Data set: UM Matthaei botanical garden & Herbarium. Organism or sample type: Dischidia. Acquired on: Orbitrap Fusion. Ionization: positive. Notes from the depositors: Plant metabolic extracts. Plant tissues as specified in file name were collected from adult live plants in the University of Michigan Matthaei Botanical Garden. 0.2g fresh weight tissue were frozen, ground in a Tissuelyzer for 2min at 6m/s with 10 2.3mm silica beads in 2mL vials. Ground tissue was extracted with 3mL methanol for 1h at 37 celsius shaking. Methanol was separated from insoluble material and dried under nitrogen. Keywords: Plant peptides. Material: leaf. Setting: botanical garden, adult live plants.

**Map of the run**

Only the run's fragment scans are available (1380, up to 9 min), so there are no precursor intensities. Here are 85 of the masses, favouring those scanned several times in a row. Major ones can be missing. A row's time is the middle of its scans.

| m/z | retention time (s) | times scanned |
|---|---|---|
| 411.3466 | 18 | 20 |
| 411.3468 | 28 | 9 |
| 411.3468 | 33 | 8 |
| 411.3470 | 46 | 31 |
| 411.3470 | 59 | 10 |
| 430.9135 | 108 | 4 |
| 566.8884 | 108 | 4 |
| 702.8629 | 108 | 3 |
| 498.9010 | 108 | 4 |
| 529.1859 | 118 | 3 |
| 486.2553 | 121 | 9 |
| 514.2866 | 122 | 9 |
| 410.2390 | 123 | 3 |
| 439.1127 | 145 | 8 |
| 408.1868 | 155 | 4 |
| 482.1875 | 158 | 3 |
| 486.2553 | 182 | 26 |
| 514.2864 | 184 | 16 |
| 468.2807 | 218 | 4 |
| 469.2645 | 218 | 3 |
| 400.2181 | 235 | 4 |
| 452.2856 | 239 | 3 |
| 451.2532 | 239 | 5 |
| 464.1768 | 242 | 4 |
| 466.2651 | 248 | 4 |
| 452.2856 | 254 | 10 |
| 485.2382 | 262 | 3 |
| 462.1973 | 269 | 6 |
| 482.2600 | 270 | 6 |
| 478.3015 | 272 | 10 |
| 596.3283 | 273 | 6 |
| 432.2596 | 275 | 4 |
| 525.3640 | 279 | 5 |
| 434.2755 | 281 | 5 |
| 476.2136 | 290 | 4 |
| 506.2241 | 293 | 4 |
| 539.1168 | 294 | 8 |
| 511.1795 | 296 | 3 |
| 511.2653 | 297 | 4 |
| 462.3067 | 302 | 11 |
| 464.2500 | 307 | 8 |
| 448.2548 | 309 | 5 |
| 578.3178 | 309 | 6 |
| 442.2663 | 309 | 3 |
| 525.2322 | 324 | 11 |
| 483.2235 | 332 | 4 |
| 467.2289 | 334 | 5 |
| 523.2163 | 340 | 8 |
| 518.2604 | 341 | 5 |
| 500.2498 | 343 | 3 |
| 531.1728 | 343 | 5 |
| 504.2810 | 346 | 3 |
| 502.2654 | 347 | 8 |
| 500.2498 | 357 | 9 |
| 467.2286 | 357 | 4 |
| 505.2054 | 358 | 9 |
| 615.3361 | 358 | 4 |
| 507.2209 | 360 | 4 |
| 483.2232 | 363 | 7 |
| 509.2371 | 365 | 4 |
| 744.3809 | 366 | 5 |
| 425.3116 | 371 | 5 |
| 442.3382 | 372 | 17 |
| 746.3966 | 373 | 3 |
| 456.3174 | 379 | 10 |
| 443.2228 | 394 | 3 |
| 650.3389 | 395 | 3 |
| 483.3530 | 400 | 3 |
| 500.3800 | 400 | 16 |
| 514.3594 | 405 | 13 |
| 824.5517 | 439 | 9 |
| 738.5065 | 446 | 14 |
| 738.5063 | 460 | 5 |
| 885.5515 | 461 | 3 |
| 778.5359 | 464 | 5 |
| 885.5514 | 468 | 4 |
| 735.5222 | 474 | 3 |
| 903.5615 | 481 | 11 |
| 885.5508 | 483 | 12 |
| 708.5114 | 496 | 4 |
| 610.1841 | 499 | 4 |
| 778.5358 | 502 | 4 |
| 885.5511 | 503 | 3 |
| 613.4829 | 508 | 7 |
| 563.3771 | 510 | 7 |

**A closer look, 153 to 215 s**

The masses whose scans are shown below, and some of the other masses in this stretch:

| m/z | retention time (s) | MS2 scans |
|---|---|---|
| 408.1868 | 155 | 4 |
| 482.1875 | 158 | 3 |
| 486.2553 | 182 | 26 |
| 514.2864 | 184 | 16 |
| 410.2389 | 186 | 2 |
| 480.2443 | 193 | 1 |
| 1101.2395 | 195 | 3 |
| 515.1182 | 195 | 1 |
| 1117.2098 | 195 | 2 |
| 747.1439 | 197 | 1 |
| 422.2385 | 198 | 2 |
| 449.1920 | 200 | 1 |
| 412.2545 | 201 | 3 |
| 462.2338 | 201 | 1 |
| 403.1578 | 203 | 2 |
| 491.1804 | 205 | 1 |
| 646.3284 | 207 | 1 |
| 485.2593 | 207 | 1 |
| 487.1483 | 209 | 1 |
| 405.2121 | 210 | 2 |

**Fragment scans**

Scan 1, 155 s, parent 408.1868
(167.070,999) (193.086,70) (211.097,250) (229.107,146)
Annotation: [M+NH4]+ of C17H26O10; a weak lead is COc1cc(CC(O)CO)cc(OC)c1OC1OC(CO)C(O)C(O)C1O or something close to it. Estimated probability 0.52.
Ranked candidates for C17H26O10 [M+NH4]+: COc1cc(CC(O)CO)cc(OC)c1OC1OC(CO)C(O)C(O)C1O, p=0.33; Todatriol glucoside, COc1cc(CC(O)COC2OC(CO)C(O)C(O)C2O)cc(O)c1OC, p=0.10; COc1cc(CC(O)COC2OC(CO)C(O)C(O)C2O)cc(OC)c1O, p=0.06; other, p=0.51
Peak assignments: 167.070 C9H11O3+; 193.086 C11H13O3+; 211.097 C11H15O4+; 229.107 C11H17O5+

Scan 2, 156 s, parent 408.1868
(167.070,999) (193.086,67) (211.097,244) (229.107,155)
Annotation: [M+NH4]+ of C17H26O10; a weak lead is COc1cc(CC(O)CO)cc(OC)c1OC1OC(CO)C(O)C(O)C1O or something close to it. Estimated probability 0.52.
Ranked candidates for C17H26O10 [M+NH4]+: COc1cc(CC(O)CO)cc(OC)c1OC1OC(CO)C(O)C(O)C1O, p=0.33; Todatriol glucoside, COc1cc(CC(O)COC2OC(CO)C(O)C(O)C2O)cc(O)c1OC, p=0.10; COc1cc(CC(O)COC2OC(CO)C(O)C(O)C2O)cc(OC)c1O, p=0.06; other, p=0.51
Peak assignments: 167.070 C9H11O3+; 193.086 C11H13O3+; 211.097 C11H15O4+; 229.107 C11H17O5+

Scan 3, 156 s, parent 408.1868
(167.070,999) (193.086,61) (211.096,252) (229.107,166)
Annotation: [M+NH4]+ of C17H26O10; a weak lead is COc1cc(CC(O)CO)cc(OC)c1OC1OC(CO)C(O)C(O)C1O or something close to it. Estimated probability 0.52.
Ranked candidates for C17H26O10 [M+NH4]+: COc1cc(CC(O)CO)cc(OC)c1OC1OC(CO)C(O)C(O)C1O, p=0.32; Todatriol glucoside, COc1cc(CC(O)COC2OC(CO)C(O)C(O)C2O)cc(O)c1OC, p=0.10; COc1cc(CC(O)COC2OC(CO)C(O)C(O)C2O)cc(OC)c1O, p=0.06; other, p=0.52
Peak assignments: 167.070 C9H11O3+; 193.086 C11H13O3+; 211.096 C11H15O4+; 229.107 C11H17O5+

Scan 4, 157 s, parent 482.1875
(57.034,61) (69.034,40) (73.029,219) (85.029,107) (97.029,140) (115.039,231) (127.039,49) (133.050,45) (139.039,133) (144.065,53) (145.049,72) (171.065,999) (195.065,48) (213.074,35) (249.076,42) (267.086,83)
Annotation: C19H32NO13+; most likely C19H28O13 as [M+NH4]+. No structure assigned. Estimated probability 0.99. Class: Organooxygen compounds.
Ranked candidates for C19H28O13 [M+NH4]+: COc1cc(OC2OC(COC3OCC(O)C(O)C3O)C(O)C(O)C2O)cc(OC)c1O (in silico), p=0.15; COc1cc(O)cc(OC)c1OC1OC(COC2OCC(O)C(O)C2O)C(O)C(O)C1O, p=0.08; other, p=0.77
Peak assignments: 57.034 C3H5O+; 73.029 C3H5O2+; 85.029 C4H5O2+; 97.029 C5H5O2+; 115.039 C5H7O3+; 127.039 C6H7O3+; 133.050 C5H9O4+; 139.039 C7H7O3+; 145.049 C6H9O4+; 171.065 C8H11O4+; 195.065 C10H11O4+; 249.076 C13H13O5+

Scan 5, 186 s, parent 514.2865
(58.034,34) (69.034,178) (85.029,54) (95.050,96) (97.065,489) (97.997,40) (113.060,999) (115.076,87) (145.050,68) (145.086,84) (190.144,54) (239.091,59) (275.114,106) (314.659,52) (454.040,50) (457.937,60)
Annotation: C22H44NO12+; most likely C22H40O12 as [M+NH4]+. No structure assigned. Estimated probability 0.96. Class: Organooxygen compounds.
Peak assignments: 69.034 C4H5O+; 85.029 C4H5O2+; 95.050 C6H7O+; 97.065 C6H9O+; 113.060 C6H9O2+; 115.076 C6H11O2+; 145.050 C6H9O4+; 145.086 C7H13O3+; 190.144 C9H20NO3+; 239.091 C12H15O5+; 275.114 C12H19O7+

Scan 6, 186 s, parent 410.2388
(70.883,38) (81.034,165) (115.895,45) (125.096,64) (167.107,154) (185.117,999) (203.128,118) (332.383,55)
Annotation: Ranked ion formulas (unconfirmed): C18H36NO9+ 0.76. The first would be C18H32O9 as [M+NH4]+. Under C18H36NO9+: assigned ions: 203.128 C10H19O4+, 185.117 C10H17O3+, 167.107 C10H15O2+, 125.096 C8H13O+, 81.034 C5H5O+. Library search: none.

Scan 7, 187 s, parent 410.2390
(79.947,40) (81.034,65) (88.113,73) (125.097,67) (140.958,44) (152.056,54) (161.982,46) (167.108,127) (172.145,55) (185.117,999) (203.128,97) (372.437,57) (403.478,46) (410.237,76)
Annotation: Ranked ion formulas (unconfirmed): C18H36NO9+ 0.70. Under C18H36NO9+: peaks explained: 203.128 C10H19O4+, 185.117 C10H17O3+, 167.108 C10H15O2+, 152.056 C4H10NO5+, 125.097 C8H13O+, 81.034 C5H5O+. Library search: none.

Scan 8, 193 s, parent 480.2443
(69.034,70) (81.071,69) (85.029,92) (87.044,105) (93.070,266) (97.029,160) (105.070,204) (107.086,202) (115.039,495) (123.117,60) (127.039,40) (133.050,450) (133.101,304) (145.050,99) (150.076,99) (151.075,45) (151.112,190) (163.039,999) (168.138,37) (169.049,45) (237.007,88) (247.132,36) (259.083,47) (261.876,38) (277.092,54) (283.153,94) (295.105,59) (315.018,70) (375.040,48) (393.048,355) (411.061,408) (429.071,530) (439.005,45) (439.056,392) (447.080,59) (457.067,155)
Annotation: Tentative composition C21H38NO11+. Estimated probability 0.67.
Peak assignments: 69.034 C4H5O+; 81.071 C6H9+; 85.029 C4H5O2+; 87.044 C4H7O2+; 93.070 C7H9+; 97.029 C5H5O2+; 105.070 C8H9+; 107.086 C8H11+; 115.039 C5H7O3+; 123.117 C9H15+; 127.039 C6H7O3+; 133.050 C5H9O4+; 133.101 C10H13+; 145.050 C6H9O4+; 150.076 C5H12NO4+; 151.075 C9H11O2+; 151.112 C10H15O+; 163.039 C9H7O3+; 169.049 C8H9O4+; 277.092 C11H17O8+

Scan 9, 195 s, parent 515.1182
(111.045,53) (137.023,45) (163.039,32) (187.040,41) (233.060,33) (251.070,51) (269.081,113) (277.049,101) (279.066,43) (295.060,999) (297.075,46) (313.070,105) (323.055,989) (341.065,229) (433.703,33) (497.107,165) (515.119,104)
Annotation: C25H23O12+; most likely C25H22O12 as [M+H]+. No structure assigned. Estimated probability 0.78.
Peak assignments: 111.045 C6H7O2+; 137.023 C7H5O3+; 187.040 C11H7O3+; 251.070 C16H11O3+; 269.081 C16H13O4+; 277.049 C17H9O4+; 279.066 C17H11O4+; 295.060 C17H11O5+; 297.075 C17H13O5+; 313.070 C17H13O6+; 323.055 C18H11O6+; 341.065 C18H13O7+; 497.107 C25H21O11+; 515.119 C25H23O12+ precursor

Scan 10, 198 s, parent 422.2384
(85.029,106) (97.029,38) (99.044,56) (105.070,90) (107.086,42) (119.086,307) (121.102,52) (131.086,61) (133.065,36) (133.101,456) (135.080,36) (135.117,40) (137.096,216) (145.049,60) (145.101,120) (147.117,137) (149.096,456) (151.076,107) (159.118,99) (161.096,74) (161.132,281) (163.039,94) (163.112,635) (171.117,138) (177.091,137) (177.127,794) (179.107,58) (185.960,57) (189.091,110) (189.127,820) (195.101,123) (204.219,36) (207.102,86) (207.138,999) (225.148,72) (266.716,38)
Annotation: The ion is C19H36NO9+. Estimated probability 0.93.
Peak assignments: 85.029 C4H5O2+; 99.044 C5H7O2+; 105.070 C8H9+; 107.086 C8H11+; 119.086 C9H11+; 121.102 C9H13+; 131.086 C10H11+; 133.101 C10H13+; 137.096 C9H13O+; 145.049 C6H9O4+; 145.101 C11H13+; 147.117 C11H15+; 149.096 C10H13O+; 151.076 C9H11O2+; 159.118 C12H15+; 161.096 C11H13O+; 161.132 C12H17+; 163.039 C9H7O3+; 163.112 C11H15O+; 171.117 C13H15+; 177.091 C11H13O2+; 177.127 C12H17O+; 179.107 C11H15O2+; 189.091 C12H13O2+; 189.127 C13H17O+; 195.101 C11H15O3+; 207.102 C12H15O3+; 207.138 C13H19O2+; 225.148 C13H21O3+

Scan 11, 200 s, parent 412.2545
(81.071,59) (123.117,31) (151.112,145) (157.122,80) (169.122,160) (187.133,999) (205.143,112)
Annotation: C18H38NO9+; most likely C18H34O9 as [M+NH4]+. No structure assigned. Estimated probability 0.91.
Peak assignments: 81.071 C6H9+; 151.112 C10H15O+; 157.122 C9H17O2+; 169.122 C10H17O2+; 187.133 C10H19O3+; 205.143 C10H21O4+

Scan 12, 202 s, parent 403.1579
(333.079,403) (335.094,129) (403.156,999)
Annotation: [M+Na]+ of C16H28O10; a weak lead is C=CC(C)(C)OC1OC(COC2OCC(O)(CO)C2O)C(O)C(O)C1O or something close to it. Estimated probability 0.63.
Ranked candidates for C16H28O10 [M+Na]+: C=CC(C)(C)OC1OC(COC2OCC(O)(CO)C2O)C(O)C(O)C1O, p=0.28; other, p=0.72
Peak assignments: 333.079 C11H18NaO10+; 335.094 C11H20NaO10+; 403.156 C16H28NaO10+ precursor

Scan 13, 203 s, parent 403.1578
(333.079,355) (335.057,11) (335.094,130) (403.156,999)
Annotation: [M+Na]+ of C16H28O10; a weak lead is C=CC(C)(C)OC1OC(COC2OCC(O)(CO)C2O)C(O)C(O)C1O or something close to it. Estimated probability 0.60.
Ranked candidates for C16H28O10 [M+Na]+: C=CC(C)(C)OC1OC(COC2OCC(O)(CO)C2O)C(O)C(O)C1O, p=0.13; Prenyl apiosyl-(1->6)-glucoside, CC(C)=CCOC1OC(COC2OCC(O)(CO)C2O)C(O)C(O)C1O, p=0.07; Pentose-Hexose + C5H9, CC(C)=CCOC1OC(COC2OCC(O)C(O)C2O)C(O)C(O)C1O, p=0.05; other, p=0.75
Peak assignments: 333.079 C11H18NaO10+; 335.094 C11H20NaO10+; 403.156 C16H28NaO10+ precursor

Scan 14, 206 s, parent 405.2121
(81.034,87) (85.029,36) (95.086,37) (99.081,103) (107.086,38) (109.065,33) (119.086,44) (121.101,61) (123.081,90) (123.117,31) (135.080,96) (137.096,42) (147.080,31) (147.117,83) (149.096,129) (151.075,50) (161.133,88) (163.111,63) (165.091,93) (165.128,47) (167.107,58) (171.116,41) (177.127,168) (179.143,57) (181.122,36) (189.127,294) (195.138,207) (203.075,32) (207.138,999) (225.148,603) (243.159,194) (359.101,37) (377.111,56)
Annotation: C19H33O9+; most likely C19H32O9 as [M+H]+. No structure assigned. Estimated probability 0.93.
Peak assignments: 81.034 C5H5O+; 99.081 C6H11O+; 119.086 C9H11+; 121.101 C9H13+; 123.081 C8H11O+; 135.080 C9H11O+; 137.096 C9H13O+; 147.117 C11H15+; 149.096 C10H13O+; 151.075 C9H11O2+; 161.133 C12H17+; 163.111 C11H15O+; 165.091 C10H13O2+; 165.128 C11H17O+; 167.107 C10H15O2+; 171.116 C13H15+; 177.127 C12H17O+; 179.143 C12H19O+; 189.127 C13H17O+; 195.138 C12H19O2+; 207.138 C13H19O2+; 225.148 C13H21O3+; 243.159 C13H23O4+

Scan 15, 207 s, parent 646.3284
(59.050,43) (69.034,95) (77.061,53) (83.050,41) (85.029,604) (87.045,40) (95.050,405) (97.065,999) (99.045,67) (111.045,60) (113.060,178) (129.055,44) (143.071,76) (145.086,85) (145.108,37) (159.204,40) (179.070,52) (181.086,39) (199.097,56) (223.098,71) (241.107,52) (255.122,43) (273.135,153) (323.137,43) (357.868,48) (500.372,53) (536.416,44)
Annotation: [M+NH4]+ of C27H48O16; a weak lead is COC1CC(O)OC(C)C1OC1CC(OC)C(OC2OC(C)C(OC3OC(CO)C(O)C(O)C3O)C(OC)C2O)C(C)O1 or something close to it. Estimated probability 0.50. Class: Organooxygen compounds.
Ranked candidates for C27H48O16 [M+NH4]+: COC1CC(O)OC(C)C1OC1CC(OC)C(OC2OC(C)C(OC3OC(CO)C(O)C(O)C3O)C(OC)C2O)C(C)O1, p=0.38; other, p=0.62
Peak assignments: 59.050 C3H7O+; 69.034 C4H5O+; 77.061 C3H9O2+; 83.050 C5H7O+; 85.029 C4H5O2+; 95.050 C6H7O+; 97.065 C6H9O+; 99.045 C5H7O2+; 111.045 C6H7O2+; 113.060 C6H9O2+; 129.055 C6H9O3+; 143.071 C7H11O3+; 145.086 C7H13O3+; 179.070 C10H11O3+; 199.097 C10H15O4+; 223.098 C12H15O4+; 241.107 C12H17O5+; 255.122 C13H19O5+; 273.135 C13H21O6+

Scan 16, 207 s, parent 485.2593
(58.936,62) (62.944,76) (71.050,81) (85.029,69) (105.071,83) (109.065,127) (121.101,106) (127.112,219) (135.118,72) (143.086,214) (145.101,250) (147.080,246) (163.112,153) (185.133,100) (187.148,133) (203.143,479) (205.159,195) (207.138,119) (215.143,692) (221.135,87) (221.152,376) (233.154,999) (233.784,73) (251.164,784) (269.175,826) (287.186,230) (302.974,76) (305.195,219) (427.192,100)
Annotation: Mass differences fit C6H12O6 to 305.195. By mass alone: 163.112 C11H15O+, 145.101 C11H13+, 143.086 C11H11+, 127.112 C8H15O+, 121.101 C9H13+, 109.065 C7H9O+, 105.071 C8H9+, 85.029 C4H5O2+. No formula scored well. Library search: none.

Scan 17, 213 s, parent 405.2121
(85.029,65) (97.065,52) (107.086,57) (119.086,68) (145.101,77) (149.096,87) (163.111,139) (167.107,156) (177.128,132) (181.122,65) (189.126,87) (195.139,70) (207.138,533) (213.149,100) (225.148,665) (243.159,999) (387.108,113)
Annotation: C19H33O9+; most likely C19H32O9 as [M+H]+. No structure assigned. Estimated probability 0.87.
Peak assignments: 85.029 C4H5O2+; 97.065 C6H9O+; 107.086 C8H11+; 119.086 C9H11+; 145.101 C11H13+; 149.096 C10H13O+; 163.111 C11H15O+; 167.107 C10H15O2+; 177.128 C12H17O+; 181.122 C11H17O2+; 195.139 C12H19O2+; 207.138 C13H19O2+; 213.149 C12H21O3+; 225.148 C13H21O3+; 243.159 C13H23O4+

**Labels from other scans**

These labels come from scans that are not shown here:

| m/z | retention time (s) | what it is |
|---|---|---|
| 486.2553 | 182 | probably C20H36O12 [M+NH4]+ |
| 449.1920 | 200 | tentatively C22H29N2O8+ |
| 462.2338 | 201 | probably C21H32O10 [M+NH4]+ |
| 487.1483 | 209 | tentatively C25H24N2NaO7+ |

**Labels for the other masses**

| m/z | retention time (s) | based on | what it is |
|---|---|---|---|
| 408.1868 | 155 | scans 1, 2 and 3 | tentatively COc1cc(CC(O)CO)cc(OC)c1OC1OC(CO)C(O)C(O)C1O or an isomer, C17H26O10 [M+NH4]+ |
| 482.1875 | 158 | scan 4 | probably C19H28O13 [M+NH4]+ |
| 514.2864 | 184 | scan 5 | probably C22H40O12 [M+NH4]+ |
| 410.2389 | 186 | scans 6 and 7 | unassigned |
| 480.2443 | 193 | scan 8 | tentatively C21H38NO11+ |
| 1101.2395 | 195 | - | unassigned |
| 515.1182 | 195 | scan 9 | probably C25H22O12 [M+H]+ |
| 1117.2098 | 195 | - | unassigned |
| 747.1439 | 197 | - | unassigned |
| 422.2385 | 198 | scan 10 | C19H36NO9+ |
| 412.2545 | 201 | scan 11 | probably C18H34O9 [M+NH4]+ |
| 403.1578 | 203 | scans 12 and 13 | tentatively C=CC(C)(C)OC1OC(COC2OCC(O)(CO)C2O)C(O)C(O)C1O or an isomer, C16H28O10 [M+Na]+ |
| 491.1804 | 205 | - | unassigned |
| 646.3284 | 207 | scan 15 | tentatively COC1CC(O)OC(C)C1OC1CC(OC)C(OC2OC(C)C(OC3OC(CO)C(O)C(O)C3O)C(OC)C2O)C(C)O1 or an isomer, C27H48O16 [M+NH4]+ |
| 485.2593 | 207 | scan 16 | unassigned |
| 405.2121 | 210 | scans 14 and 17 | probably C19H32O9 [M+H]+ |